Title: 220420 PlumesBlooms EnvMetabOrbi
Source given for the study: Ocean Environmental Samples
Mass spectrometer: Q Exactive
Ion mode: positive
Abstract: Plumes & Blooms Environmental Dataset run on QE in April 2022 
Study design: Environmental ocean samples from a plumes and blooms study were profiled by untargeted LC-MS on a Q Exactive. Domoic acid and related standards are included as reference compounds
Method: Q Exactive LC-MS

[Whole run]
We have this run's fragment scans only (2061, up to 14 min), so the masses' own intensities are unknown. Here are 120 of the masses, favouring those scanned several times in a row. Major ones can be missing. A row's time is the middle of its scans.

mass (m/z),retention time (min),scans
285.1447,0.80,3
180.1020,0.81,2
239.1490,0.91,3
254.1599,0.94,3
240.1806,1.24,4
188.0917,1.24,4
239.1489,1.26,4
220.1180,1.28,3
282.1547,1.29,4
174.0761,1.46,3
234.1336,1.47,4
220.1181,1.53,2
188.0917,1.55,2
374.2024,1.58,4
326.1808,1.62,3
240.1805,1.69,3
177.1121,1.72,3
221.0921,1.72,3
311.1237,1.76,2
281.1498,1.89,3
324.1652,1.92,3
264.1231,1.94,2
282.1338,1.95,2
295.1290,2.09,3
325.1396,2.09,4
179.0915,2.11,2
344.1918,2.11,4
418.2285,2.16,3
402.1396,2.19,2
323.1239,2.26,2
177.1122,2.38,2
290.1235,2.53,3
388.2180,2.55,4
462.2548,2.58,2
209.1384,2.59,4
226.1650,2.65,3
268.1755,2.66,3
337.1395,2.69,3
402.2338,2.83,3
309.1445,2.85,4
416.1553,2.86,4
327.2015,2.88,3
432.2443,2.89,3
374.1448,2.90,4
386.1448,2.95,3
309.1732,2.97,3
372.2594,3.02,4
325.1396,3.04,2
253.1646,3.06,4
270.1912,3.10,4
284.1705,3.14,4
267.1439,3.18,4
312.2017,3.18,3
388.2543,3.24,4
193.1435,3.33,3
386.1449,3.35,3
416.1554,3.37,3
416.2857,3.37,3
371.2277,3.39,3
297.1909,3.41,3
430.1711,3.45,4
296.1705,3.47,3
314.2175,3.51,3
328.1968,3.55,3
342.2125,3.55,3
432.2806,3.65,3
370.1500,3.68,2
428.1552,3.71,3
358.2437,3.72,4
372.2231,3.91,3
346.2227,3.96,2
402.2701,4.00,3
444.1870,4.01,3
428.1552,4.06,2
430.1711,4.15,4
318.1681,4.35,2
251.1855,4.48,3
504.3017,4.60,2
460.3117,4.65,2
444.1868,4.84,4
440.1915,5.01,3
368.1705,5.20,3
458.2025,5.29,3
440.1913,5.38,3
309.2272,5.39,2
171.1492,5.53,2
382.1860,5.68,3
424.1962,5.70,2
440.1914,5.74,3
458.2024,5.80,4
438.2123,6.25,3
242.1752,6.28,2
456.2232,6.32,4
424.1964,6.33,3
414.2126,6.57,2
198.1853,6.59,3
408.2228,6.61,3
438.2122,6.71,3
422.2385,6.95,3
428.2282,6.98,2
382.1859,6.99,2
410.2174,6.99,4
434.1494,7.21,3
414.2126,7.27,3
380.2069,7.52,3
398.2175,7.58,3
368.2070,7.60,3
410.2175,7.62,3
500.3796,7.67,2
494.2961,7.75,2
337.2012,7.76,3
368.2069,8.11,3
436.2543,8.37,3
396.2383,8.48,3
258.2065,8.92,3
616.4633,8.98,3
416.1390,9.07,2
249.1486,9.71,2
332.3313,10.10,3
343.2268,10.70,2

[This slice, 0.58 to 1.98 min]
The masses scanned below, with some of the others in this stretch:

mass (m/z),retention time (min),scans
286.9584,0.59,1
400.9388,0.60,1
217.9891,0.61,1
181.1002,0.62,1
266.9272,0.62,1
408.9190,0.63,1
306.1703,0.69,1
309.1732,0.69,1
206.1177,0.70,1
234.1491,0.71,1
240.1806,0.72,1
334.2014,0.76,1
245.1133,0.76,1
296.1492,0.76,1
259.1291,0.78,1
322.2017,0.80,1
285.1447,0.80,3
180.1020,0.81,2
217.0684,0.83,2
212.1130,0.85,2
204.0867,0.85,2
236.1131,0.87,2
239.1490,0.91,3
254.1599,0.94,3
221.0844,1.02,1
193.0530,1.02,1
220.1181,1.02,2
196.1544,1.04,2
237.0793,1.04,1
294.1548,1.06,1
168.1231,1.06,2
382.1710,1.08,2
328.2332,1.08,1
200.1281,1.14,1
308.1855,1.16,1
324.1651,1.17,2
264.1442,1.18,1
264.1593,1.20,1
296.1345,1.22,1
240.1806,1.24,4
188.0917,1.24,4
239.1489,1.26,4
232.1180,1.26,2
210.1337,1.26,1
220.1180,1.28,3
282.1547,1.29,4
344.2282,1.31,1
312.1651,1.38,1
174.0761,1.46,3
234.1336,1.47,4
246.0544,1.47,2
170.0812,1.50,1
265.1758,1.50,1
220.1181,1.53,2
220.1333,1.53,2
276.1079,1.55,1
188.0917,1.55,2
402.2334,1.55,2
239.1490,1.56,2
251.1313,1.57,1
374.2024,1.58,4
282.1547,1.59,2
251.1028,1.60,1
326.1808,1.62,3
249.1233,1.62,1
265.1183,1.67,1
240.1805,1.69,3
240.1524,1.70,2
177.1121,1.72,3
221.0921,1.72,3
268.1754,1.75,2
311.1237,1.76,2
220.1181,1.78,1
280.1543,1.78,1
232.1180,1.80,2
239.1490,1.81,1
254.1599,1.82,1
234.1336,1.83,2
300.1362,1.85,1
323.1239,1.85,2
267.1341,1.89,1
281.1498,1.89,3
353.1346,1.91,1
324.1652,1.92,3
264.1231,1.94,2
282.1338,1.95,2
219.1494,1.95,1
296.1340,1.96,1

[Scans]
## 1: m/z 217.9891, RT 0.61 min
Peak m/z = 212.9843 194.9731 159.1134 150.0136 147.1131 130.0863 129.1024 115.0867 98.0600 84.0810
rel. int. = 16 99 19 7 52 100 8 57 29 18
Reads as inorganic or metal-containing ion. This scan alone may not settle the call. Confidence 0.78.

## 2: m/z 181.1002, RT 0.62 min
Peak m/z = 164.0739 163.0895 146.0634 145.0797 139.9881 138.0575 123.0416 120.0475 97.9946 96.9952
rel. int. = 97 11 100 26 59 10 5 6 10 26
Losses from the precursor: NH3 to 164.0739, H2O to 163.0895, H2O + NH3 to 146.0634, 2 H2O to 145.0797. No formula scored well. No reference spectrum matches.

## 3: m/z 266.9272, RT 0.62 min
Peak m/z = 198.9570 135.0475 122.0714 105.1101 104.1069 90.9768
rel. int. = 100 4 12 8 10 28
No formula scored well. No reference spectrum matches.

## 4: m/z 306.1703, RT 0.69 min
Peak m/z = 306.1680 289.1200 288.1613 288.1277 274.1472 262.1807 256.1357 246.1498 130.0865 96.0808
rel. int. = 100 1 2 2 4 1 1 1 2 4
Losses from the precursor: CO2 to 262.1807, C2H4O2 to 246.1498. Small ions: 130.0865 C6H12NO2+, 96.0808 C6H10N+. No formula scored well. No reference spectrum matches.

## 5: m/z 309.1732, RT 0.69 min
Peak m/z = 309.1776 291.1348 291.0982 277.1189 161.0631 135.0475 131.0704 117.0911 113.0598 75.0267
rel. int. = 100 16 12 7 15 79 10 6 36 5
Small ions: 131.0704 C6H11O3+, 117.0911 C6H13O2+. Candidate ion formulas, none certain: C14H29O5S+ 0.45. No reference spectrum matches.

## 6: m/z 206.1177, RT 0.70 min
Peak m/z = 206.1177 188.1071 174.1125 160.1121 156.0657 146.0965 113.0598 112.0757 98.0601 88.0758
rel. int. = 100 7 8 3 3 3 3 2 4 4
Tentative composition C12H16NO2+. Confidence 0.81.
Assigned peaks:
- 206.1177 precursor
- 188.1071 C12H14NO+ (loss of H2O)
- 160.1121 C11H14N+ (loss of CH2O2)
- 146.0965 C10H12N+ (loss of C2H4O2)
- 113.0598 C6H9O2+ (loss of C6H7N)
- 112.0757 C6H10NO+ (loss of C6H6O)
- 98.0601 C5H8NO+
- 88.0758 C4H10NO+

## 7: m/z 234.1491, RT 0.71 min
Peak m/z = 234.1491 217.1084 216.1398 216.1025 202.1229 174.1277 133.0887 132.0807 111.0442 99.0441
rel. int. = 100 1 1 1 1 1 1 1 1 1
The ion is C14H20NO2+. This scan alone may not settle the call. Confidence 0.97.
Assigned peaks:
- 234.1491 precursor
- 202.1229 C13H16NO+ (loss of CH4O)
- 174.1277 C12H16N+ (loss of C2H4O2)
- 132.0807 C9H10N+
- 111.0442 C6H7O2+
- 99.0441 C5H7O2+

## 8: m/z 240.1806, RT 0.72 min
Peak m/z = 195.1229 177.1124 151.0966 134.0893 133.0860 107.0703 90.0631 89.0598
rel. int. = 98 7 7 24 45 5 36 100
Tentatively 3,6,9,12-Tetraoxatetradecan-1-ol, CCOCCOCCOCCOCCO (C10H22O5, [M+NH4]+). Confidence 0.65. Likely class: Organooxygen compounds.
Possible structures for C10H22O5 [M+NH4]+ (probability):
- 3,6,9,12-Tetraoxatetradecan-1-ol, CCOCCOCCOCCOCCO, p=65%
- something else, p=35%
Assigned peaks:
- 195.1229 C8H19O5+ (loss of C2H7N)
- 177.1124 C8H17O4+
- 151.0966 C6H15O4+ (loss of C4H11NO)
- 107.0703 C4H11O3+
- 89.0598 C4H9O2+

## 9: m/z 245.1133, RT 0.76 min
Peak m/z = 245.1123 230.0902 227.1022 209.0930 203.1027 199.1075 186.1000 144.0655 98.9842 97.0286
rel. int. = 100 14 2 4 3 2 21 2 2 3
Likely Palythine, COC1=C(NCC(=O)O)CC(O)(CO)CC1=N (C10H16N2O5, [M+H]+). Confidence 0.75. Likely class: Carboxylic acids and derivatives.
Possible structures for C10H16N2O5 [M+H]+ (probability):
- Palythine, COC1=C(NCC(=O)O)CC(O)(CO)CC1=N, p=75%
- something else, p=25%
Assigned peaks:
- 245.1123 precursor
- 230.0902 C9H14N2O5+•
- 227.1022 C10H15N2O4+ (loss of H2O)
- 209.0930 C10H13N2O3+ (loss of 2 H2O)
- 203.1027 C8H15N2O4+ (loss of C2H2O)
- 199.1075 C9H15N2O3+ (loss of CH2O2)
- 144.0655 C6H10NO3+
- 97.0286 C5H5O2+

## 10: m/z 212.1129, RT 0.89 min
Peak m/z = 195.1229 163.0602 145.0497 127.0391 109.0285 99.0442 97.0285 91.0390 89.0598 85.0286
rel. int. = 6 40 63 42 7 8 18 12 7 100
Tentatively Methyl beta-galactoside, COC1OC(CO)C(O)C(O)C1O or a related isomer (C7H14O6, [M+NH4]+). Confidence 0.51. Likely class: Organooxygen compounds.
Assigned peaks:
- 163.0602 C6H11O5+
- 145.0497 C6H9O4+
- 127.0391 C6H7O3+
- 109.0285 C6H5O2+
- 99.0442 C5H7O2+
- 97.0285 C5H5O2+
- 91.0390 C3H7O3+
- 89.0598 C4H9O2+
- 85.0286 C4H5O2+

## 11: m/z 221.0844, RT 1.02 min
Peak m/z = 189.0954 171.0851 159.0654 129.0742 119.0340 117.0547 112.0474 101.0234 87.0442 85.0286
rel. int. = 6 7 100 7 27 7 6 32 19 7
Likely formula C9H17O4S ([M]+, ion C9H17O4S+). Confidence 0.78.
Possible structures for C9H17O4S [M]+ (probability):
- COC(=O)CC(=O)OCCC[S+](C)C (in silico), p=12%
- something else, p=88%
Assigned peaks:
- 159.0654 C7H11O4+ (loss of C2H6S)
- 129.0742 C7H13S+ (loss of C2H4O4)
- 119.0340 C4H7O4+
- 117.0547 C5H9O3+
- 101.0234 C4H5O3+
- 87.0442 C4H7O2+
- 85.0286 C4H5O2+

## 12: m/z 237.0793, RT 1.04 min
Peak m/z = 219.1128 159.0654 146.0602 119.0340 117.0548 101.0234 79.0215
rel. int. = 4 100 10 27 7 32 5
Candidate ion formulas, none certain: C9H17O5S+ 0.87. If right, neutral C9H16O5S, [M+H]+. Under C9H17O5S+: peaks explained: 159.0654 C7H11O4+, 119.0340 C4H7O4+, 117.0548 C5H9O3+, 101.0234 C4H5O3+, 79.0215 C2H7OS+. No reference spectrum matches.

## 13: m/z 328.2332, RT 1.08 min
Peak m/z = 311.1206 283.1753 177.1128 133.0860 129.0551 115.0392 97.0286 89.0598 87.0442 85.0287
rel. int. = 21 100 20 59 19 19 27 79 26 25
Tentatively CCOCCOCCOCCOCCOCCOCCO (C14H30O7, [M+NH4]+). Confidence 0.57. Likely class: Organooxygen compounds. This scan alone may not settle the call.
Possible structures for C14H30O7 [M+NH4]+ (probability):
- CCOCCOCCOCCOCCOCCOCCO, p=57%
- something else, p=43%
Assigned peaks:
- 283.1753 C12H27O7+ (loss of C2H7N)
- 177.1128 C8H17O4+
- 133.0860 C6H13O3+
- 129.0551 C6H9O3+
- 115.0392 C5H7O3+
- 97.0286 C5H5O2+
- 89.0598 C4H9O2+
- 87.0442 C4H7O2+
- 85.0287 C4H5O2+

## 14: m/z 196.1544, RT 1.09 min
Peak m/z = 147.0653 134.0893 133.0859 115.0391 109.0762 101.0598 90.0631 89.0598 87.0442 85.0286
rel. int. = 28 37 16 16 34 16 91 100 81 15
Tentative composition C8H22NO4+. This scan alone may not settle the call.

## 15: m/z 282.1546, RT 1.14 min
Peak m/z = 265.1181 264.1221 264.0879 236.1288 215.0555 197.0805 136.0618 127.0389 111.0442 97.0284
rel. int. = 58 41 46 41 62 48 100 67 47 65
Tentative composition C11H24NO7+. This scan alone may not settle the call. Confidence 0.75.
Assigned peaks:
- 197.0805 C10H13O4+
- 127.0389 C6H7O3+
- 111.0442 C6H7O2+
- 97.0284 C5H5O2+

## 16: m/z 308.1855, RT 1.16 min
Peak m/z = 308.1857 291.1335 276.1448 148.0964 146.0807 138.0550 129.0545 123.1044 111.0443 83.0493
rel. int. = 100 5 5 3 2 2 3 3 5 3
The ion is C17H26NO4+. Confidence 0.99.
Assigned peaks:
- 308.1857 precursor
- 148.0964 C6H14NO3+
- 146.0807 C6H12NO3+
- 138.0550 C7H8NO2+
- 129.0545 C6H9O3+
- 111.0443 C6H7O2+
- 83.0493 C5H7O+

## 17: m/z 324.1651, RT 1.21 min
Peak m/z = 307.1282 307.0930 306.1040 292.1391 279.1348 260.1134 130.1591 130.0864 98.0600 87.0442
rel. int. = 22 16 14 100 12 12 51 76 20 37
Likely formula C13H25NO8 ([M+H]+, ion C13H26NO8+). This scan alone may not settle the call. Confidence 0.84.
Assigned peaks:
- 292.1391 C12H22NO7+ (loss of CH4O)
- 260.1134 C11H18NO6+
- 130.1591 C8H20N+
- 130.0864 C6H12NO2+
- 98.0600 C5H8NO+
- 87.0442 C4H7O2+

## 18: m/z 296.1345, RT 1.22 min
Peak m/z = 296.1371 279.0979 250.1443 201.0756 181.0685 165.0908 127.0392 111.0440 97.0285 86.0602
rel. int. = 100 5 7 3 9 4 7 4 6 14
Small ions: 86.0602 C4H8NO+. No formula scored well. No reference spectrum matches.

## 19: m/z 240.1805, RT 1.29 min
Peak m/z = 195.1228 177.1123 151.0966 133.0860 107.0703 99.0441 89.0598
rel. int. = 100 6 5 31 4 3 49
Likely 3,6,9,12-Tetraoxatetradecan-1-ol, CCOCCOCCOCCOCCO (C10H22O5, [M+NH4]+). Confidence 0.73. Likely class: Organooxygen compounds.
Possible structures for C10H22O5 [M+NH4]+ (probability):
- 3,6,9,12-Tetraoxatetradecan-1-ol, CCOCCOCCOCCOCCO, p=73%
- something else, p=27%
Assigned peaks:
- 195.1228 C8H19O5+ (loss of C2H7N)
- 177.1123 C8H17O4+
- 151.0966 C6H15O4+ (piece *OCCOCCOCCO)
- 107.0703 C4H11O3+ (piece *OCCOCCO)
- 89.0598 C4H9O2+

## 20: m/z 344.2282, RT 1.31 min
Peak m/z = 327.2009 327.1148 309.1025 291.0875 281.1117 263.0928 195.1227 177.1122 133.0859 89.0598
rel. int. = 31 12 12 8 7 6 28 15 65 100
Tentatively heptaethylene glycol, OCCOCCOCCOCCOCCOCCOCCO (C14H30O8, [M+NH4]+). Confidence 0.51.
Possible structures for C14H30O8 [M+NH4]+ (probability):
- heptaethylene glycol, OCCOCCOCCOCCOCCOCCOCCO, p=51%
- something else, p=49%
Assigned peaks:
- 327.2009 C14H31O8+ (loss of NH3)
- 195.1227 C8H19O5+
- 177.1122 C8H17O4+
- 133.0859 C6H13O3+
- 89.0598 C4H9O2+

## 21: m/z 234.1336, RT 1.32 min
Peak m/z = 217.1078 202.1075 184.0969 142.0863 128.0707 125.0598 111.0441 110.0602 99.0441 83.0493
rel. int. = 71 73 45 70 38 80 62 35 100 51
Tentatively N-(4-hydroxy-2,5-dimethoxy-6-methyloxan-3-yl)acetamide, COC1OC(C)C(OC)C(O)C1NC(C)=O or a related isomer (C10H19NO5, [M+H]+). Confidence 0.50. Likely class: Organooxygen compounds.
Assigned peaks:
- 217.1078 C10H17O5+ (loss of NH3)
- 202.1075 C9H16NO4+ (loss of CH4O)
- 184.0969 C9H14NO3+
- 142.0863 C7H12NO2+ (loss of C3H8O3)
- 128.0707 C6H10NO2+
- 125.0598 C7H9O2+
- 111.0441 C6H7O2+
- 110.0602 C6H8NO+
- 99.0441 C5H7O2+
- 83.0493 C5H7O+

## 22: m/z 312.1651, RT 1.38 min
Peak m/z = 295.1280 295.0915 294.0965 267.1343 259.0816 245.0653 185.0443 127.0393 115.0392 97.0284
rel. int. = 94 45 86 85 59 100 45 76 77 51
Tentative composition C12H26NO8+. This ion alone may not settle the call.

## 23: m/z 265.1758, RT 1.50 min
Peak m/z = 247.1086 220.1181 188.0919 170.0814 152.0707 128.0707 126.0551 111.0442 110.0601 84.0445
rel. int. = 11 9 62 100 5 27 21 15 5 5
Likely formula C11H21NO5 ([M+NH4]+, ion C11H25N2O5+). Confidence 0.84.
Assigned peaks:
- 220.1181 C9H18NO5+ (loss of C2H7N)
- 188.0919 C8H14NO4+
- 170.0814 C8H12NO3+
- 152.0707 C8H10NO2+
- 128.0707 C6H10NO2+
- 126.0551 C6H8NO2+
- 111.0442 C6H7O2+
- 110.0601 C6H8NO+
- 84.0445 C4H6NO+

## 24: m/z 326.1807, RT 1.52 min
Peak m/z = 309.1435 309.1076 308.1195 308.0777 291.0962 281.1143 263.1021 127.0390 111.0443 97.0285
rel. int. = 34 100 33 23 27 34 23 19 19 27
Tentative composition C13H28NO8+. This spectrum alone may not be enough to confirm it.

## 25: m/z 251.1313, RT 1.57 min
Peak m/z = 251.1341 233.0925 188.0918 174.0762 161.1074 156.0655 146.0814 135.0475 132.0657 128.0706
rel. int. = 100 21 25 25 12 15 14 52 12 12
Small ions: 161.1074 C10H13N2+. No formula scored well. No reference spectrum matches.

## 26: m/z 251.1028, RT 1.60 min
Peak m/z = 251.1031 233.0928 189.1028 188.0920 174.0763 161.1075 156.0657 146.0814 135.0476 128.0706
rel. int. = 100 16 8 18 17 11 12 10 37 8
The ion is C12H15N2O4+. Confidence 0.99.
Assigned peaks:
- 251.1031 precursor
- 233.0928 C12H13N2O3+ (loss of H2O)
- 189.1028 C11H13N2O+ (loss of CH2O3)
- 174.0763 C7H12NO4+ (loss of C5H3N)
- 161.1075 C10H13N2+ (loss of C2H2O4)
- 156.0657 C7H10NO3+ (loss of C5H5NO)
- 146.0814 C6H12NO3+
- 128.0706 C6H10NO2+

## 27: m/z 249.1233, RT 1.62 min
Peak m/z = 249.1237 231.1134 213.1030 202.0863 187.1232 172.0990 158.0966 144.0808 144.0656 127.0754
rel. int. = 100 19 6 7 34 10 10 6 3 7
Likely formula C13H16N2O3 ([M+H]+, ion C13H17N2O3+). Confidence 0.89.
Assigned peaks:
- 249.1237 precursor
- 231.1134 C13H15N2O2+ (loss of H2O)
- 213.1030 C13H13N2O+ (loss of 2 H2O)
- 202.0863 C12H12NO2+ (loss of CH5NO)
- 187.1232 C12H15N2+ (loss of CH2O3)
- 172.0990 C11H12N2+•
- 158.0966 C11H12N+ (loss of C2H5NO3)
- 144.0808 C10H10N+
- 144.0656 C6H10NO3+
- 127.0754 C7H11O2+

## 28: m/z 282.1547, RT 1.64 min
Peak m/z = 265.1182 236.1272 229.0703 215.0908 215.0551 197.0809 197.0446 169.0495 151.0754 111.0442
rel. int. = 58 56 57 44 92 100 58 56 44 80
Tentative composition C11H24NO7+. This scan alone may not settle the call. Confidence 0.75.
Assigned peaks:
- 215.0908 C10H15O5+
- 197.0809 C10H13O4+
- 169.0495 C8H9O4+
- 151.0754 C9H11O2+
- 111.0442 C6H7O2+

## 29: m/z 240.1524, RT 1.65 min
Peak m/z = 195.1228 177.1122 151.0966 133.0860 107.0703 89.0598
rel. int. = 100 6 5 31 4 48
Likely pentaethylene glycol, OCCOCCOCCOCCOCCO (C10H22O6, [M+H]+). Confidence 0.83. Likely class: Organooxygen compounds. The selected precursor is its M+1 isotope peak.

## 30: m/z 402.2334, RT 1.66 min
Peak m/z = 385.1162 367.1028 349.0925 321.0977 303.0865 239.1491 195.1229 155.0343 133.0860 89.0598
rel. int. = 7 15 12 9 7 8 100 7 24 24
Small ions: 155.0343 C7H7O4+, 133.0860 C6H13O3+, 89.0598 C4H9O2+. Candidate ion formulas, none certain: C16H36NO10+ 0.22. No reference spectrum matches.

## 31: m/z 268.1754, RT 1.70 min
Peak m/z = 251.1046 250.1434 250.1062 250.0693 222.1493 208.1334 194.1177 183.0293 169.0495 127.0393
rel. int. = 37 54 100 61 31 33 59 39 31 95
Tentative composition C11H26NO6+. This spectrum alone may not be enough to confirm it.

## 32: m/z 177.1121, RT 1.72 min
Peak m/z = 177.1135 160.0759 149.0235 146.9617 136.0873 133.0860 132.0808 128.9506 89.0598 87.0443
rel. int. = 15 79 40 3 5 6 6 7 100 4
The ion is C8H17O4+.

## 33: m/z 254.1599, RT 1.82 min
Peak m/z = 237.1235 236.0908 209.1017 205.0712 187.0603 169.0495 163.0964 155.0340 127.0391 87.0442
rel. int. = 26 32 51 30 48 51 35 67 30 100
Likely formula C10H20O6 ([M+NH4]+, ion C10H24NO6+). This scan alone may not settle the call. Confidence 0.74.
Assigned peaks:
- 209.1017 C8H17O6+ (loss of C2H7N)
- 163.0964 C7H15O4+ (loss of C3H9NO2)
- 127.0391 C6H7O3+
- 87.0442 C4H7O2+

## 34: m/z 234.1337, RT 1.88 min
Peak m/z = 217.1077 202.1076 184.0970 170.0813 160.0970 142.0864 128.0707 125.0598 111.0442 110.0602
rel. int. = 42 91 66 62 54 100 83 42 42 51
Tentatively N-(4-hydroxy-2,5-dimethoxy-6-methyloxan-3-yl)acetamide, COC1OC(C)C(OC)C(O)C1NC(C)=O or a related isomer (C10H19NO5, [M+H]+). Confidence 0.50. Likely class: Organooxygen compounds.
Assigned peaks:
- 217.1077 C10H17O5+ (loss of NH3)
- 202.1076 C9H16NO4+ (loss of CH4O)
- 184.0970 C9H14NO3+
- 170.0813 C8H12NO3+
- 160.0970 C7H14NO3+ (loss of C3H6O2)
- 142.0864 C7H12NO2+ (loss of C3H8O3)
- 128.0707 C6H10NO2+
- 125.0598 C7H9O2+
- 111.0442 C6H7O2+
- 110.0602 C6H8NO+

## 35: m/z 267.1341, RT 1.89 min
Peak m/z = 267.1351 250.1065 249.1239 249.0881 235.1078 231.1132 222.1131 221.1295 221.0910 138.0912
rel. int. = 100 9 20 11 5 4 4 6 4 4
Likely formula C13H18N2O4 ([M+H]+, ion C13H19N2O4+). Confidence 0.72.
Assigned peaks:
- 267.1351 precursor
- 249.1239 C13H17N2O3+ (loss of H2O)
- 235.1078 C12H15N2O3+ (loss of CH4O)
- 231.1132 C13H15N2O2+ (loss of 2 H2O)
- 222.1131 C12H16NO3+ (loss of CH3NO)
- 221.1295 C12H17N2O2+ (loss of CH2O2)
- 138.0912 C8H12NO+

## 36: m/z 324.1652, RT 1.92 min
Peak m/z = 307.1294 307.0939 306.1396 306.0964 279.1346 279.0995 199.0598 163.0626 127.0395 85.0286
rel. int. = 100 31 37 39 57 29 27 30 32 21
Small ions: 127.0395 C6H7O3+, 85.0286 C4H5O2+. No formula scored well. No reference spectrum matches.

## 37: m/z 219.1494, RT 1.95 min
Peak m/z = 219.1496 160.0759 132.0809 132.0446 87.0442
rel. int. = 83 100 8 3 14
The ion is C13H19N2O+. Confidence 0.98. Likely class: Indoles and derivatives. This scan alone may not settle the call.
Assigned peaks:
- 219.1496 precursor
- 160.0759 C10H10NO+ (loss of C3H9N)
- 132.0809 C9H10N+ (loss of C4H9NO)

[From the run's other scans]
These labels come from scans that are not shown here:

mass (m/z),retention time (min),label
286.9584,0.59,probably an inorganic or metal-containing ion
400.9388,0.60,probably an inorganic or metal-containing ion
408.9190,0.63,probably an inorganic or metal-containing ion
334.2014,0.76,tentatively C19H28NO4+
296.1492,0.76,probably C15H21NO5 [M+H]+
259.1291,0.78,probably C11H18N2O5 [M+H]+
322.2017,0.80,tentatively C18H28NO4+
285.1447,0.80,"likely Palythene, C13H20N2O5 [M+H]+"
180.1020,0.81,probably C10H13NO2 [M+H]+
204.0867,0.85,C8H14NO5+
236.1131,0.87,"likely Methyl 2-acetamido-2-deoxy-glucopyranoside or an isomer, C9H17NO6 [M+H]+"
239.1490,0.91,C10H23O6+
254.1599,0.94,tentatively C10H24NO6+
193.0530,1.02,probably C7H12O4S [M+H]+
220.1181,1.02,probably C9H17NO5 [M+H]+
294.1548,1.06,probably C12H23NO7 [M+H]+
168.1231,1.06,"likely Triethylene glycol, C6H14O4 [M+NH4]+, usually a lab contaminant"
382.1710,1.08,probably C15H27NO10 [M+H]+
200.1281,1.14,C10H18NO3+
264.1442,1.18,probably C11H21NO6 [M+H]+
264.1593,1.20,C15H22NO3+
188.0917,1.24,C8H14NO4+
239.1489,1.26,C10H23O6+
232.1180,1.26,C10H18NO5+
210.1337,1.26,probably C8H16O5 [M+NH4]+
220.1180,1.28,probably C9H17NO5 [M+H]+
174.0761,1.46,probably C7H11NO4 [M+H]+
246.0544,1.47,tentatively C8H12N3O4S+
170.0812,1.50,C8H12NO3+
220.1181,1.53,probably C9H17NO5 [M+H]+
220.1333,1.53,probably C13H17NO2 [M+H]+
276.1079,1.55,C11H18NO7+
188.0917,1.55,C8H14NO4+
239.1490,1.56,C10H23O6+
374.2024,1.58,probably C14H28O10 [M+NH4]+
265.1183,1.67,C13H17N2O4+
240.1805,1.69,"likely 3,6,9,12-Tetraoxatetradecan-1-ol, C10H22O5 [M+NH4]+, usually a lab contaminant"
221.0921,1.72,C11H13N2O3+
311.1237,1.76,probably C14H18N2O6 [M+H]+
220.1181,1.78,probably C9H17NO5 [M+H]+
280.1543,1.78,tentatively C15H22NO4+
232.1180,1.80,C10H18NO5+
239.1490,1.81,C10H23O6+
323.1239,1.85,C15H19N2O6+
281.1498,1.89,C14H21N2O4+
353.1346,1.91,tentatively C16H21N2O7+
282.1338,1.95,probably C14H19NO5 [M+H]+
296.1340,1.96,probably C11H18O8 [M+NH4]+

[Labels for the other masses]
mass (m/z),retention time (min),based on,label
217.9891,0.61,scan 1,probably an inorganic or metal-containing ion
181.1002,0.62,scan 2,no label
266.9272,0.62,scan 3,no label
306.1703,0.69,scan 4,no label
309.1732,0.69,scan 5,no label
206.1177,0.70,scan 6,tentatively C12H16NO2+
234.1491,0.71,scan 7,probably C14H20NO2+
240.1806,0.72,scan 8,"tentatively 3,6,9,12-Tetraoxatetradecan-1-ol, C10H22O5 [M+NH4]+, usually a lab contaminant"
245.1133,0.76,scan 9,"likely Palythine, C10H16N2O5 [M+H]+"
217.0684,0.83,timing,probably [M+Na]+ of the molecule that gives 212.1130 (tentatively Methyl beta-galactoside or an isomer)
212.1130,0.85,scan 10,"tentatively Methyl beta-galactoside or an isomer, C7H14O6 [M+NH4]+"
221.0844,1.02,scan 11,probably C9H17O4S [M]+
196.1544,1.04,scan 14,tentatively C8H22NO4+
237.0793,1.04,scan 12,no label
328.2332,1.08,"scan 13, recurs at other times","tentatively CCOCCOCCOCCOCCOCCOCCO, C14H30O7 [M+NH4]+, usually a lab contaminant (perhaps background, or a peak's tail)"
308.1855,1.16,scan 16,C17H26NO4+
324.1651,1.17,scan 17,probably C13H25NO8 [M+H]+
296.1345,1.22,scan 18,no label
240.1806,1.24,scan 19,"likely 3,6,9,12-Tetraoxatetradecan-1-ol, C10H22O5 [M+NH4]+, usually a lab contaminant"
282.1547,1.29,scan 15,tentatively C11H24NO7+
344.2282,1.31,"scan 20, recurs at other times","tentatively heptaethylene glycol, C14H30O8 [M+NH4]+, usually a lab contaminant (perhaps background, or a peak's tail)"
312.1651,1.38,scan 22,tentatively C12H26NO8+
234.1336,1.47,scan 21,"tentatively N-(4-hydroxy-2,5-dimethoxy-6-methyloxan-3-yl)acetamide or an isomer, C10H19NO5 [M+H]+"
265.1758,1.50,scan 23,probably C11H21NO5 [M+NH4]+
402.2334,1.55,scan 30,no label
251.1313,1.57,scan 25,no label
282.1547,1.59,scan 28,tentatively C11H24NO7+
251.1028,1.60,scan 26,C12H15N2O4+
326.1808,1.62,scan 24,tentatively C13H28NO8+
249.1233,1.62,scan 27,probably C13H16N2O3 [M+H]+
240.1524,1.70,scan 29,perhaps an isotope peak of C10H23O6+
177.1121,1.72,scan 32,probably C8H17O4+
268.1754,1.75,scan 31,tentatively C11H26NO6+
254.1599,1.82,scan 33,probably C10H20O6 [M+NH4]+
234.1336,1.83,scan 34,"tentatively N-(4-hydroxy-2,5-dimethoxy-6-methyloxan-3-yl)acetamide or an isomer, C10H19NO5 [M+H]+"
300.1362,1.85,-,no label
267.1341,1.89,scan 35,probably C13H18N2O4 [M+H]+
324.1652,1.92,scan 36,no label
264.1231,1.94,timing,probably [M+H-H2O]+ of the molecule that gives 282.1338 (C14H19NO5)
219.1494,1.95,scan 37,probably C13H19N2O+

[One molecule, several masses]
- At 0.85 min, 2 masses probably come from one molecule, tentatively Methyl beta-galactoside or an isomer (C7H14O6): 212.1130 [M+NH4]+ and 217.0684 [M+Na]+.
- At 1.95 min, 2 masses probably come from one molecule, C14H19NO5: 282.1338 [M+H]+ and 264.1231 [M+H-H2O]+.